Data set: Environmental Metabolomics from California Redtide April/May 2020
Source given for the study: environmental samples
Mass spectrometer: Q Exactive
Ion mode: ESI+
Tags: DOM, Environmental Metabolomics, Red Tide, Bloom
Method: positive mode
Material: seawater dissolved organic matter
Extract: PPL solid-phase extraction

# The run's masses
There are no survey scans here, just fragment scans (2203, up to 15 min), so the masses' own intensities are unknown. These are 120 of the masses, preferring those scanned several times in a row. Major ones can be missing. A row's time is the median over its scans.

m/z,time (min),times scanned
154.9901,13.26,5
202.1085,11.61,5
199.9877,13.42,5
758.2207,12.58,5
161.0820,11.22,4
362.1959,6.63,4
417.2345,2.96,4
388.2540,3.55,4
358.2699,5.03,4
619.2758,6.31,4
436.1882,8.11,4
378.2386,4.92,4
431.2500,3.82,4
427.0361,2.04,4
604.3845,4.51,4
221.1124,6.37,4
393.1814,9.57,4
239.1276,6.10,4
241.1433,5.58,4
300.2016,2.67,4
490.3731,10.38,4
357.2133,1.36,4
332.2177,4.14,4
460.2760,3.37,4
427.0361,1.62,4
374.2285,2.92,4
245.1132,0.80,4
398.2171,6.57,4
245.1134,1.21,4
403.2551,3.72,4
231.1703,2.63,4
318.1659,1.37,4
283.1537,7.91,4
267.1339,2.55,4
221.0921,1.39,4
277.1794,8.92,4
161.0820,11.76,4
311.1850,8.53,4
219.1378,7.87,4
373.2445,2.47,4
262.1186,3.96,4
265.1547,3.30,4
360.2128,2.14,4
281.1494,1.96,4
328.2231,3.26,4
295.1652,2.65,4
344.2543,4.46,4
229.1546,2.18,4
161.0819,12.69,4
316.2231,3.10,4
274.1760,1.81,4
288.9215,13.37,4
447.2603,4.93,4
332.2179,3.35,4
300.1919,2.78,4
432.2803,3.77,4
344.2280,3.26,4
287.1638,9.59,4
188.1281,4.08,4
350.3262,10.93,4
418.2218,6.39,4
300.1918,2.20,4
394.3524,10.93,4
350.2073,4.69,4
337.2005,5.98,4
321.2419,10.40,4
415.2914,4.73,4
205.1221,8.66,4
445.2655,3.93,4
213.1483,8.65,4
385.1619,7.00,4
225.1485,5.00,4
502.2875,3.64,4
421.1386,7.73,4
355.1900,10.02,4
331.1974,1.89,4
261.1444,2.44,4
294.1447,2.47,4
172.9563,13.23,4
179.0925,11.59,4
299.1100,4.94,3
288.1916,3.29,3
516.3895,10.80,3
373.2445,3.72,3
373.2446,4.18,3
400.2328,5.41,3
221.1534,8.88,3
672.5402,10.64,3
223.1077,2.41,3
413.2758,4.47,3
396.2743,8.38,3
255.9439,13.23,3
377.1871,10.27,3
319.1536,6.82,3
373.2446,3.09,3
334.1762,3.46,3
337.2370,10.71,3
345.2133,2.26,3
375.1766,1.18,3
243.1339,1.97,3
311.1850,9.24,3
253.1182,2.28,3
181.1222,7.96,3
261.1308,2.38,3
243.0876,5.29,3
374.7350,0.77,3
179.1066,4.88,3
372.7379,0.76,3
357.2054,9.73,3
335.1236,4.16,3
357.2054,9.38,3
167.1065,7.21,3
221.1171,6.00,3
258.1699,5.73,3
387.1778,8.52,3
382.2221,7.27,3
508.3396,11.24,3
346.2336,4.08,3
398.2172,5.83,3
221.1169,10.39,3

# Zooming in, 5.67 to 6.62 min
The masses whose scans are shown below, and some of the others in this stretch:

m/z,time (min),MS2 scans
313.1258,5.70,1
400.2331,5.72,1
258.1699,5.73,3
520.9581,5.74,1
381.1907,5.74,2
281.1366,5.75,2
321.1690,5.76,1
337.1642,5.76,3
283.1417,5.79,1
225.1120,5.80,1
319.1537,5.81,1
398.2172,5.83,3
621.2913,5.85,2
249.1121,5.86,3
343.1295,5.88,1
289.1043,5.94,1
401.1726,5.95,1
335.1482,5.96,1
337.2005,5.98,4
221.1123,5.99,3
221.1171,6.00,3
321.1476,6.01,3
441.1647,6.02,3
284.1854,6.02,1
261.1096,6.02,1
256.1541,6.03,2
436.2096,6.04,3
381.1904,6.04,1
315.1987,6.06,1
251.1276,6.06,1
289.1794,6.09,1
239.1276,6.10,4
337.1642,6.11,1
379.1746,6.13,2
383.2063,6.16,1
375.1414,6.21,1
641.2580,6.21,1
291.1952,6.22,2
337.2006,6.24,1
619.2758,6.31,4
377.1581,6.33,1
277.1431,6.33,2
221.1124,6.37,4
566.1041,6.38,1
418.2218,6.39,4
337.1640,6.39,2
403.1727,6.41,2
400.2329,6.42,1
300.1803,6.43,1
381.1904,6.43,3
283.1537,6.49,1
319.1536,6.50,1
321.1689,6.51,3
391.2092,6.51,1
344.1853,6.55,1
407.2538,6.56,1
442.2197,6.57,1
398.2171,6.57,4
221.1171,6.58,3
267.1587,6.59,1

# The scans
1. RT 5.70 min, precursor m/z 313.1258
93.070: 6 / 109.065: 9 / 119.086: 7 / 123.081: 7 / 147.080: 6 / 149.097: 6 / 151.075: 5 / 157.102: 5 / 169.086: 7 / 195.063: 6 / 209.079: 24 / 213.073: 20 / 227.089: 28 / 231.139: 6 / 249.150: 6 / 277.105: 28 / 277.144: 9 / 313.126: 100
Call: Losses from the precursor: 2 H2O to 277.105. Small ions: 157.102 C12H13+, 149.097 C10H13O+, 123.081 C8H11O+, 119.086 C9H11+, 109.065 C7H9O+, 93.070 C7H9+.

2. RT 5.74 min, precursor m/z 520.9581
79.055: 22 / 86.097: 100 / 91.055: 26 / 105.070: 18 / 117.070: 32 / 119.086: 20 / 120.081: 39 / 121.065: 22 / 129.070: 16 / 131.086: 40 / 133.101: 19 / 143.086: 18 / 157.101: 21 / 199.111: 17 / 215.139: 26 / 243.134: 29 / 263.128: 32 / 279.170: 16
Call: Small ions: 157.101 C12H13+, 143.086 C11H11+, 133.101 C10H13+, 131.086 C10H11+, 129.070 C10H9+, 121.065 C8H9O+, 120.081 C8H10N+, 119.086 C9H11+, 117.070 C9H9+, 105.070 C8H9+, 91.055 C7H7+, 86.097 C5H12N+, 79.055 C6H7+. Possible markers: 120.081 (phenylalanine immonium), 91.055 (benzyl or tropylium), 86.097 (leucine or isoleucine immonium).

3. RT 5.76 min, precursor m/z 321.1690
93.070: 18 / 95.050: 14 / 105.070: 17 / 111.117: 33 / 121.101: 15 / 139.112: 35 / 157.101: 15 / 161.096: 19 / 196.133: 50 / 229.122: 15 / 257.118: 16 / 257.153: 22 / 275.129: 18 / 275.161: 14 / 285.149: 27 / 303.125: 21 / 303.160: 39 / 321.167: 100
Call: Losses from the precursor: H2O to 303.160, 2 H2O to 285.149, C2H6O to 275.129, CH2O2 + H2O to 257.153. Small ions: 157.101 C12H13+, 139.112 C9H15O+, 121.101 C9H13+, 111.117 C8H15+, 105.070 C8H9+, 95.050 C6H7O+, 93.070 C7H9+.

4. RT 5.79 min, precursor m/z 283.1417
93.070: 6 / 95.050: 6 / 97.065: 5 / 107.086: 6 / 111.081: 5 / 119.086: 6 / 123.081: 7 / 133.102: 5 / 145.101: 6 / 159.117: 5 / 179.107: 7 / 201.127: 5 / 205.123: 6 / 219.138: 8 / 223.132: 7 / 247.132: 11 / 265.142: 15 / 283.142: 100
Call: C15H20N2NaO2+; most likely C15H20N2O2 as [M+Na]+. No structure assigned. Another ion of the same compound would help confirm this. (p = 0.84).
Fragment ions:
- 93.070 = C7H9+
- 95.050 = C6H7O+
- 97.065 = C6H9O+
- 107.086 = C8H11+
- 111.081 = C7H11O+
- 119.086 = C9H11+
- 123.081 = C8H11O+
- 133.102 = C10H13+
- 145.101 = C11H13+
- 159.117 = C12H15+
- 179.107 = C11H15O2+
- 201.127 = C14H17O+
- 205.123 = C13H17O2+
- 219.138 = C14H19O2+
- 283.142 = C15H20N2NaO2+ precursor

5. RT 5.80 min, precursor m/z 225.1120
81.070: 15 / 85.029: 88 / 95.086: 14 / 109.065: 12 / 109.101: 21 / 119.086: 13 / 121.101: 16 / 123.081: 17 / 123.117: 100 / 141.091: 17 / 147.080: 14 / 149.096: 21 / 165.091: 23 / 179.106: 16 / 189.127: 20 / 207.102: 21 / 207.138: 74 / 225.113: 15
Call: C12H17O4+; most likely C12H16O4 as [M+H]+. No structure assigned. (p = 0.84).
Fragment ions:
- 81.070 = C6H9+
- 85.029 = C4H5O2+
- 95.086 = C7H11+
- 109.065 = C7H9O+
- 109.101 = C8H13+
- 119.086 = C9H11+
- 121.101 = C9H13+
- 123.081 = C8H11O+
- 123.117 = C9H15+
- 141.091 = C8H13O2+
- 147.080 = C10H11O+
- 149.096 = C10H13O+
- 165.091 = C10H13O2+
- 179.106 = C11H15O2+
- 207.102 = C12H15O3+
- 225.113 = C12H17O4+ precursor

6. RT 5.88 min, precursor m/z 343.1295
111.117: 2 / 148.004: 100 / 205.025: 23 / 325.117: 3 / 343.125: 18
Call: C13H24N2NaO5S+; most likely C13H24N2O5S as [M+Na]+. No structure assigned. (p = 0.86). Likely class: Carboxylic acids and derivatives.
Fragment ions:
- 205.025 = C4H10N2NaO4S+
Candidates for C13H24N2O5S [M+Na]+, with the chance of each:
- CCCCCCC=CC(=O)NCC(=O)NCCS(=O)(=O)O (in silico): 0.15
- not listed: 0.85

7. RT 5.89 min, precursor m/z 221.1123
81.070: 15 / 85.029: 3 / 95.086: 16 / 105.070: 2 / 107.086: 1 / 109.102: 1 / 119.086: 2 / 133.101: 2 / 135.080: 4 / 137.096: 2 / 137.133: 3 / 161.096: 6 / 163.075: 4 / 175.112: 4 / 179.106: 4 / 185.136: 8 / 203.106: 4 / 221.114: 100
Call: Losses from the precursor: HCl to 185.136. Small ions: 133.101 C10H13+, 119.086 C9H11+, 109.102 C8H13+, 107.086 C8H11+, 105.070 C8H9+, 95.086 C7H11+, 85.029 C4H5O2+, 81.070 C6H9+. Candidate ion formulas, none certain: C11H22ClS+ 0.09.

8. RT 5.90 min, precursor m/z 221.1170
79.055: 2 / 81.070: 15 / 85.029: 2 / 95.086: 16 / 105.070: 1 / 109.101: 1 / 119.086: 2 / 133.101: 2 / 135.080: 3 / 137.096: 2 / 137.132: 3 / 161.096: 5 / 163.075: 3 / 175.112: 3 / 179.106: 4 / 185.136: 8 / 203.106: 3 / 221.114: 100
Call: Losses from the precursor: H2O to 203.106, C2H2O to 179.106, CH2O2 to 175.112, C2H4O2 to 161.096. Small ions: 137.096 C9H13O+, 135.080 C9H11O+, 133.101 C10H13+, 119.086 C9H11+, 109.101 C8H13+, 105.070 C8H9+, 95.086 C7H11+, 85.029 C4H5O2+, 81.070 C6H9+, 79.055 C6H7+.

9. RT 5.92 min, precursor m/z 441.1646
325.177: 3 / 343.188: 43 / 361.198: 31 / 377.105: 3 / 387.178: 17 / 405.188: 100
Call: C20H31ClNaO7+; most likely C20H31ClO7 as [M+Na]+. No structure assigned. (p = 0.86).
Fragment ions:
- 343.188 = C19H28NaO4+
- 361.198 = C19H30NaO5+
- 405.188 = C20H30NaO7+

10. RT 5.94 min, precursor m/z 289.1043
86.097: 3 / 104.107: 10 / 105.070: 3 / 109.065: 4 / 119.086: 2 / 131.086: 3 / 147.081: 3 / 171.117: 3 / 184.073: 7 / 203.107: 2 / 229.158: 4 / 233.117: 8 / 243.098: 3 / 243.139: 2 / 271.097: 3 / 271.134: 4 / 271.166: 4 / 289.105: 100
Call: Losses from the precursor: CH2O2 to 243.098. Small ions: 131.086 C10H11+, 119.086 C9H11+, 109.065 C7H9O+, 105.070 C8H9+, 104.107 C5H14NO+, 86.097 C5H12N+. Possible markers: 104.107 (choline).

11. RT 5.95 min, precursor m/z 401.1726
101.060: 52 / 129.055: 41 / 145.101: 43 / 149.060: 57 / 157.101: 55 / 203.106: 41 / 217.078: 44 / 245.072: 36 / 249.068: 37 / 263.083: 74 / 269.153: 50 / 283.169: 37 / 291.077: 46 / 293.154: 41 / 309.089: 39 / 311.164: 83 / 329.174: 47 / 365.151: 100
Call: Losses from the precursor: 2 H2O to 365.151. Small ions: 157.101 C12H13+, 145.101 C11H13+, 129.055 C6H9O3+, 101.060 C5H9O2+.

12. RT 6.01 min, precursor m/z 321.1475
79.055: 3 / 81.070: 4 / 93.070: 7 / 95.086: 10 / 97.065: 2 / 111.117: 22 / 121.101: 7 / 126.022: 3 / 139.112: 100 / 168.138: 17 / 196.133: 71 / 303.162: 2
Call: Ion formula probably C13H25N2O5S+. (p = 0.70). Likely class: Carboxylic acids and derivatives.
Fragment ions:
- 81.070 = C6H9+
- 93.070 = C7H9+
- 95.086 = C7H11+
- 111.117 = C8H15+
- 121.101 = C9H13+
- 139.112 = C9H15O+
- 168.138 = C10H18NO+
- 196.133 = C11H18NO2+
Candidates for C13H24N2O5S [M+H]+, with the chance of each:
- CCCCCCC=CC(=O)NCC(=O)NCCS(=O)(=O)O (in silico): 0.14
- not listed: 0.86

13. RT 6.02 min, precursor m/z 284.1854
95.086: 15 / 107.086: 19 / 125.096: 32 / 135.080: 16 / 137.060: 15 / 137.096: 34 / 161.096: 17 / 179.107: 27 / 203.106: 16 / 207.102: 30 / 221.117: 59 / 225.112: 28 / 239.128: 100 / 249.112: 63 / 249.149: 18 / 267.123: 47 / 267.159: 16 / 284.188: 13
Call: C15H26NO4+; most likely C15H22O4 as [M+NH4]+. No structure assigned. (p = 0.79).
Fragment ions:
- 95.086 = C7H11+
- 107.086 = C8H11+
- 125.096 = C8H13O+
- 135.080 = C9H11O+
- 137.060 = C8H9O2+
- 137.096 = C9H13O+
- 179.107 = C11H15O2+
- 207.102 = C12H15O3+
- 221.117 = C13H17O3+
- 225.112 = C12H17O4+
- 239.128 = C13H19O4+
- 249.149 = C15H21O3+
- 267.159 = C15H23O4+
- 284.188 = C15H26NO4+ precursor

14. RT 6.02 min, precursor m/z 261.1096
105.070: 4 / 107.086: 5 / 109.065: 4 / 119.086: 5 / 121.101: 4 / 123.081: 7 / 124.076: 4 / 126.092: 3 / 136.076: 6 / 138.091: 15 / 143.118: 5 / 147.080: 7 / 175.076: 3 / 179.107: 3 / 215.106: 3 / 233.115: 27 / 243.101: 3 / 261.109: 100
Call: C13H18NaO4+; most likely C13H18O4 as [M+Na]+. No structure assigned. Another ion of the same compound would help confirm this. (p = 0.89).
Fragment ions:
- 105.070 = C8H9+
- 107.086 = C8H11+
- 109.065 = C7H9O+
- 119.086 = C9H11+
- 121.101 = C9H13+
- 123.081 = C8H11O+
- 147.080 = C10H11O+
- 175.076 = C11H11O2+
- 179.107 = C11H15O2+
- 233.115 = C12H18NaO3+
- 261.109 = C13H18NaO4+ precursor

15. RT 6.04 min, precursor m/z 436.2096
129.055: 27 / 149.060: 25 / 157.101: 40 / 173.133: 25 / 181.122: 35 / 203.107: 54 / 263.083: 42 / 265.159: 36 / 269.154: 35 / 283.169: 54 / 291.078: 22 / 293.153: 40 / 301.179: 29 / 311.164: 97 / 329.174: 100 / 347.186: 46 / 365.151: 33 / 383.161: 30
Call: Comes out with scan 9, and together they fit one molecule, C20H31ClO7, as [M+Na]+ there and [M+NH4]+ here. Going by this scan only: Reads as calcium adduct ion (CaC17H36N2O8+). (p = 0.63)

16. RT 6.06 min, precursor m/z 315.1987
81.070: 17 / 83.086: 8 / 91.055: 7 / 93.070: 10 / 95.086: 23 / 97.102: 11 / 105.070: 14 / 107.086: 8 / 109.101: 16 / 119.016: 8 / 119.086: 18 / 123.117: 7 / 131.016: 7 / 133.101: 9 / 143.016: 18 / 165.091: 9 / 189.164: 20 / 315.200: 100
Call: Candidate ion formulas, none certain: C17H31O3S+ 0.64. Assuming C17H31O3S+: peaks explained: 189.164 C14H21+, 165.091 C10H13O2+, 143.016 C6H7O2S+, 133.101 C10H13+, 131.016 C5H7O2S+, 123.117 C9H15+, 119.086 C9H11+, 119.016 C4H7O2S+, 109.101 C8H13+, 107.086 C8H11+, 105.070 C8H9+, 97.102 C7H13+, 95.086 C7H11+, 93.070 C7H9+, 91.055 C7H7+, 83.086 C6H11+, 81.070 C6H9+.

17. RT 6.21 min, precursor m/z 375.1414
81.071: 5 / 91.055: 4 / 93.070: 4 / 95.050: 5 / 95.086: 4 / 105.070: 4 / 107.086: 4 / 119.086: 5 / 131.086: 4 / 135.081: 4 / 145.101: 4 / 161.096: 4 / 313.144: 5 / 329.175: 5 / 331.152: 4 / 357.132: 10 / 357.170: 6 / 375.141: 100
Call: Ion formula probably C18H24NaO7+. Another ion of the same compound would help confirm this. (p = 0.90).
Fragment ions:
- 81.071 = C6H9+
- 91.055 = C7H7+
- 93.070 = C7H9+
- 95.050 = C6H7O+
- 95.086 = C7H11+
- 105.070 = C8H9+
- 107.086 = C8H11+
- 119.086 = C9H11+
- 131.086 = C10H11+
- 135.081 = C9H11O+
- 145.101 = C11H13+
- 161.096 = C11H13O+
- 331.152 = C17H24NaO5+
- 357.132 = C18H22NaO6+
- 375.141 = C18H24NaO7+ precursor

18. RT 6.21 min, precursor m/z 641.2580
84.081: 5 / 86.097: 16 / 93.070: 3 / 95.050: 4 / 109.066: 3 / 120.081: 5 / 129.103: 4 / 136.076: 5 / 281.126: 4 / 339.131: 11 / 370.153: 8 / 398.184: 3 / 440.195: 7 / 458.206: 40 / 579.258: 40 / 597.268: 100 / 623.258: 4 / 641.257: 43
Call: C33H38N4NaO8+; most likely C33H38N4O8 as [M+Na]+. No structure assigned. (p = 0.85). Likely class: Tetrapyrroles and derivatives. Another ion of the same compound would help confirm this.
Fragment ions:
- 84.081 = C5H10N+
- 86.097 = C5H12N+
- 120.081 = C8H10N+
- 136.076 = C8H10NO+
- 370.153 = C21H21N3NaO2+
- 440.195 = C25H27N3NaO3+
- 458.206 = C25H29N3NaO4+
- 579.258 = C32H36N4NaO5+
- 597.268 = C32H38N4NaO6+
- 641.257 = C33H38N4NaO8+ precursor

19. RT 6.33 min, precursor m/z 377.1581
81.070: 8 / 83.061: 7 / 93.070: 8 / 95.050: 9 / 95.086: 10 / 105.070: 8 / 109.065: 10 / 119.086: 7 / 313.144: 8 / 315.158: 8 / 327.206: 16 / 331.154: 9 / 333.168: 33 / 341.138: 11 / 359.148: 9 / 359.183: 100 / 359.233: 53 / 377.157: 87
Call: Losses from the precursor: 2 H2O to 341.138. Small ions: 119.086 C9H11+, 109.065 C7H9O+, 105.070 C8H9+, 95.086 C7H11+, 95.050 C6H7O+, 93.070 C7H9+, 83.061 C4H7N2+, 81.070 C6H9+.

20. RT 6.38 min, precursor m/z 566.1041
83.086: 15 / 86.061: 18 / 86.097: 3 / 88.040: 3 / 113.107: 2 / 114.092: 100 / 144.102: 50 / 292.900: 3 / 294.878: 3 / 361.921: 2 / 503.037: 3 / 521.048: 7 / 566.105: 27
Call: Small ions: 144.102 C7H14NO2+, 114.092 C6H12NO+, 86.061 C4H8NO+, 83.086 C6H11+.

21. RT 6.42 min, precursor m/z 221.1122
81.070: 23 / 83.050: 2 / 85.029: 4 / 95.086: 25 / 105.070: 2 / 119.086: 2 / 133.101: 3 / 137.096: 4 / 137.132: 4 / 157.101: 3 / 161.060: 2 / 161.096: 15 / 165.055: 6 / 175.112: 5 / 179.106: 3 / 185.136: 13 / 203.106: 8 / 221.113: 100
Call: Losses from the precursor: HCl to 185.136. Small ions: 157.101 C12H13+, 133.101 C10H13+, 119.086 C9H11+, 105.070 C8H9+, 95.086 C7H11+, 85.029 C4H5O2+, 83.050 C5H7O+, 81.070 C6H9+.

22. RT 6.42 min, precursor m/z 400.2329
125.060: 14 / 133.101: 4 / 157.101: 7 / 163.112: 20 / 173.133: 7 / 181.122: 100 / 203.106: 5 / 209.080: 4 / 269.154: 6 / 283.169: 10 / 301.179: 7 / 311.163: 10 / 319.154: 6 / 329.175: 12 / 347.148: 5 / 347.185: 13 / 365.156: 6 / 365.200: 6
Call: Ion formula probably C20H34NO7+. The call may need more than this one scan. (p = 0.56).
Fragment ions:
- 125.060 = C7H9O2+
- 133.101 = C10H13+
- 157.101 = C12H13+
- 163.112 = C11H15O+
- 173.133 = C13H17+
- 181.122 = C11H17O2+
- 203.106 = C13H15O2+
- 209.080 = C11H13O4+
- 269.154 = C18H21O2+
- 283.169 = C19H23O2+
- 301.179 = C19H25O3+
- 319.154 = C18H23O5+
- 329.175 = C20H25O4+
- 347.185 = C20H27O5+

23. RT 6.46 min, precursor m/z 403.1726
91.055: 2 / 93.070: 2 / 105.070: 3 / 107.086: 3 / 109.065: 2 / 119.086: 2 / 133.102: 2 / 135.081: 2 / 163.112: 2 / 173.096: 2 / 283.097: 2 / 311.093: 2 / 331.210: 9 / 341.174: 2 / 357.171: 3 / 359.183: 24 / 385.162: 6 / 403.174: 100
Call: C20H28NaO7+; most likely C20H28O7 as [M+Na]+. No structure assigned. (p = 0.79).
Fragment ions:
- 91.055 = C7H7+
- 93.070 = C7H9+
- 105.070 = C8H9+
- 107.086 = C8H11+
- 109.065 = C7H9O+
- 119.086 = C9H11+
- 133.102 = C10H13+
- 135.081 = C9H11O+
- 163.112 = C11H15O+
- 173.096 = C12H13O+
- 283.097 = C17H15O4+
- 359.183 = C19H28NaO5+
- 385.162 = C20H26NaO6+
- 403.174 = C20H28NaO7+ precursor

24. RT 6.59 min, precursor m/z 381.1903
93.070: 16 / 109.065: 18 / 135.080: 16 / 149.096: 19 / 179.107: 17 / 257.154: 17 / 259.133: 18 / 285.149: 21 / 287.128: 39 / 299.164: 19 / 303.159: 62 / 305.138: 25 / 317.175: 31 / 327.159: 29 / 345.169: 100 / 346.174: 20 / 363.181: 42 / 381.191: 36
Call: Appears at about the same time as scan 23, and together they fit one molecule, C20H28O7, as [M+Na]+ there and [M+H]+ here. So this ion is probably C20H29O7+.
Fragment ions:
- 93.070 = C7H9+
- 109.065 = C7H9O+
- 135.080 = C9H11O+
- 149.096 = C10H13O+
- 179.107 = C11H15O2+
- 257.154 = C17H21O2+
- 259.133 = C16H19O3+
- 285.149 = C18H21O3+
- 287.128 = C17H19O4+
- 299.164 = C19H23O3+
- 303.159 = C18H23O4+
- 305.138 = C17H21O5+
- 317.175 = C19H25O4+
- 327.159 = C20H23O4+
- 363.181 = C20H27O6+
- 381.191 = C20H29O7+ precursor

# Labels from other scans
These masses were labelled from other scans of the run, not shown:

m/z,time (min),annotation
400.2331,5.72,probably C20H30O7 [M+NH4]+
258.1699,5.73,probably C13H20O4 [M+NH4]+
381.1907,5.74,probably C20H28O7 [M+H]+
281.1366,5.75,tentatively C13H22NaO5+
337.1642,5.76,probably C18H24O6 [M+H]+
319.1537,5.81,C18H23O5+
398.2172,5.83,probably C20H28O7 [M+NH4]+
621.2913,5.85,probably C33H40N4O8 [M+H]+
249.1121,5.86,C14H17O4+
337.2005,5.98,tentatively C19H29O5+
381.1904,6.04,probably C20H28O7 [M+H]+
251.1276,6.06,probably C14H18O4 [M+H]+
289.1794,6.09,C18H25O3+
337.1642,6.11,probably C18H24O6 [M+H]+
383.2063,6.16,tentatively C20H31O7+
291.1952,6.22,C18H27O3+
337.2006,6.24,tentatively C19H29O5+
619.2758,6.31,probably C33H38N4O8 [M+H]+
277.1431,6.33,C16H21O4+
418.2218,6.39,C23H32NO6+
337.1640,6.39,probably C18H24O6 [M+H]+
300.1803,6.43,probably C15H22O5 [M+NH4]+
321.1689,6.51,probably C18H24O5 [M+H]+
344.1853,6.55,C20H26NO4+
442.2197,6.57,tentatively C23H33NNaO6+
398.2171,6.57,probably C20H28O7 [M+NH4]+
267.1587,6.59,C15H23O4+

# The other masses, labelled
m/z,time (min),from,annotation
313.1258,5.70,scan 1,unknown
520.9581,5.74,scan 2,unknown
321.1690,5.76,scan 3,unknown
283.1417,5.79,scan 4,probably C15H20N2O2 [M+Na]+
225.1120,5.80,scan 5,probably C12H16O4 [M+H]+
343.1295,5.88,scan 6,probably C13H24N2O5S [M+Na]+
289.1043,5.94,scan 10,unknown
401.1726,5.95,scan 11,unknown
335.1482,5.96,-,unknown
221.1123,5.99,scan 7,unknown
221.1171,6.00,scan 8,unknown
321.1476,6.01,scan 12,tentatively C13H25N2O5S+
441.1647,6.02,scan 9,probably C20H31ClO7 [M+Na]+
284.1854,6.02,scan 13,probably C15H22O4 [M+NH4]+
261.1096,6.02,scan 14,probably C13H18O4 [M+Na]+
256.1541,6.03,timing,probably [M+NH4]+ of the molecule that gives 261.1096 (C13H18O4)
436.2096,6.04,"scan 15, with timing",probably [M+NH4]+ of the molecule that gives 441.1647 (C20H31ClO7)
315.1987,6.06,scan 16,unknown
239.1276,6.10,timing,probably [M+H]+ of the molecule that gives 261.1096 (C13H18O4)
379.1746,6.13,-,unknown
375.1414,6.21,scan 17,tentatively C18H24NaO7+
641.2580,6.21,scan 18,probably C33H38N4O8 [M+Na]+
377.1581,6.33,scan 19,unknown
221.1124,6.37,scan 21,unknown
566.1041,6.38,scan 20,unknown
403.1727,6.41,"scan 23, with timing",probably [M+Na]+ of the molecule that gives 381.1904 (C20H28O7)
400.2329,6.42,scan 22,tentatively C20H34NO7+
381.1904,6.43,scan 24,probably C20H28O7 [M+H]+
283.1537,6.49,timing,probably [M+H]+ of the molecule that gives 300.1803 (C15H22O5)
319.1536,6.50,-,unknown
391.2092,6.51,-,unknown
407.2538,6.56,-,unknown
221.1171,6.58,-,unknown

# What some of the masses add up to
- At 6.02 min, 2 masses probably come from one molecule, C20H31ClO7: 441.1647 [M+Na]+ and 436.2096 [M+NH4]+.
- At 6.02 min, 3 masses probably come from one molecule, C13H18O4: 261.1096 [M+Na]+, 239.1276 [M+H]+ and 256.1541 [M+NH4]+.
- At 6.43 min, 2 masses probably come from one molecule, C15H22O5: 300.1803 [M+NH4]+ and 283.1537 [M+H]+.
- At 6.43 min, 2 masses probably come from one molecule, C20H28O7: 381.1904 [M+H]+ and 403.1727 [M+Na]+.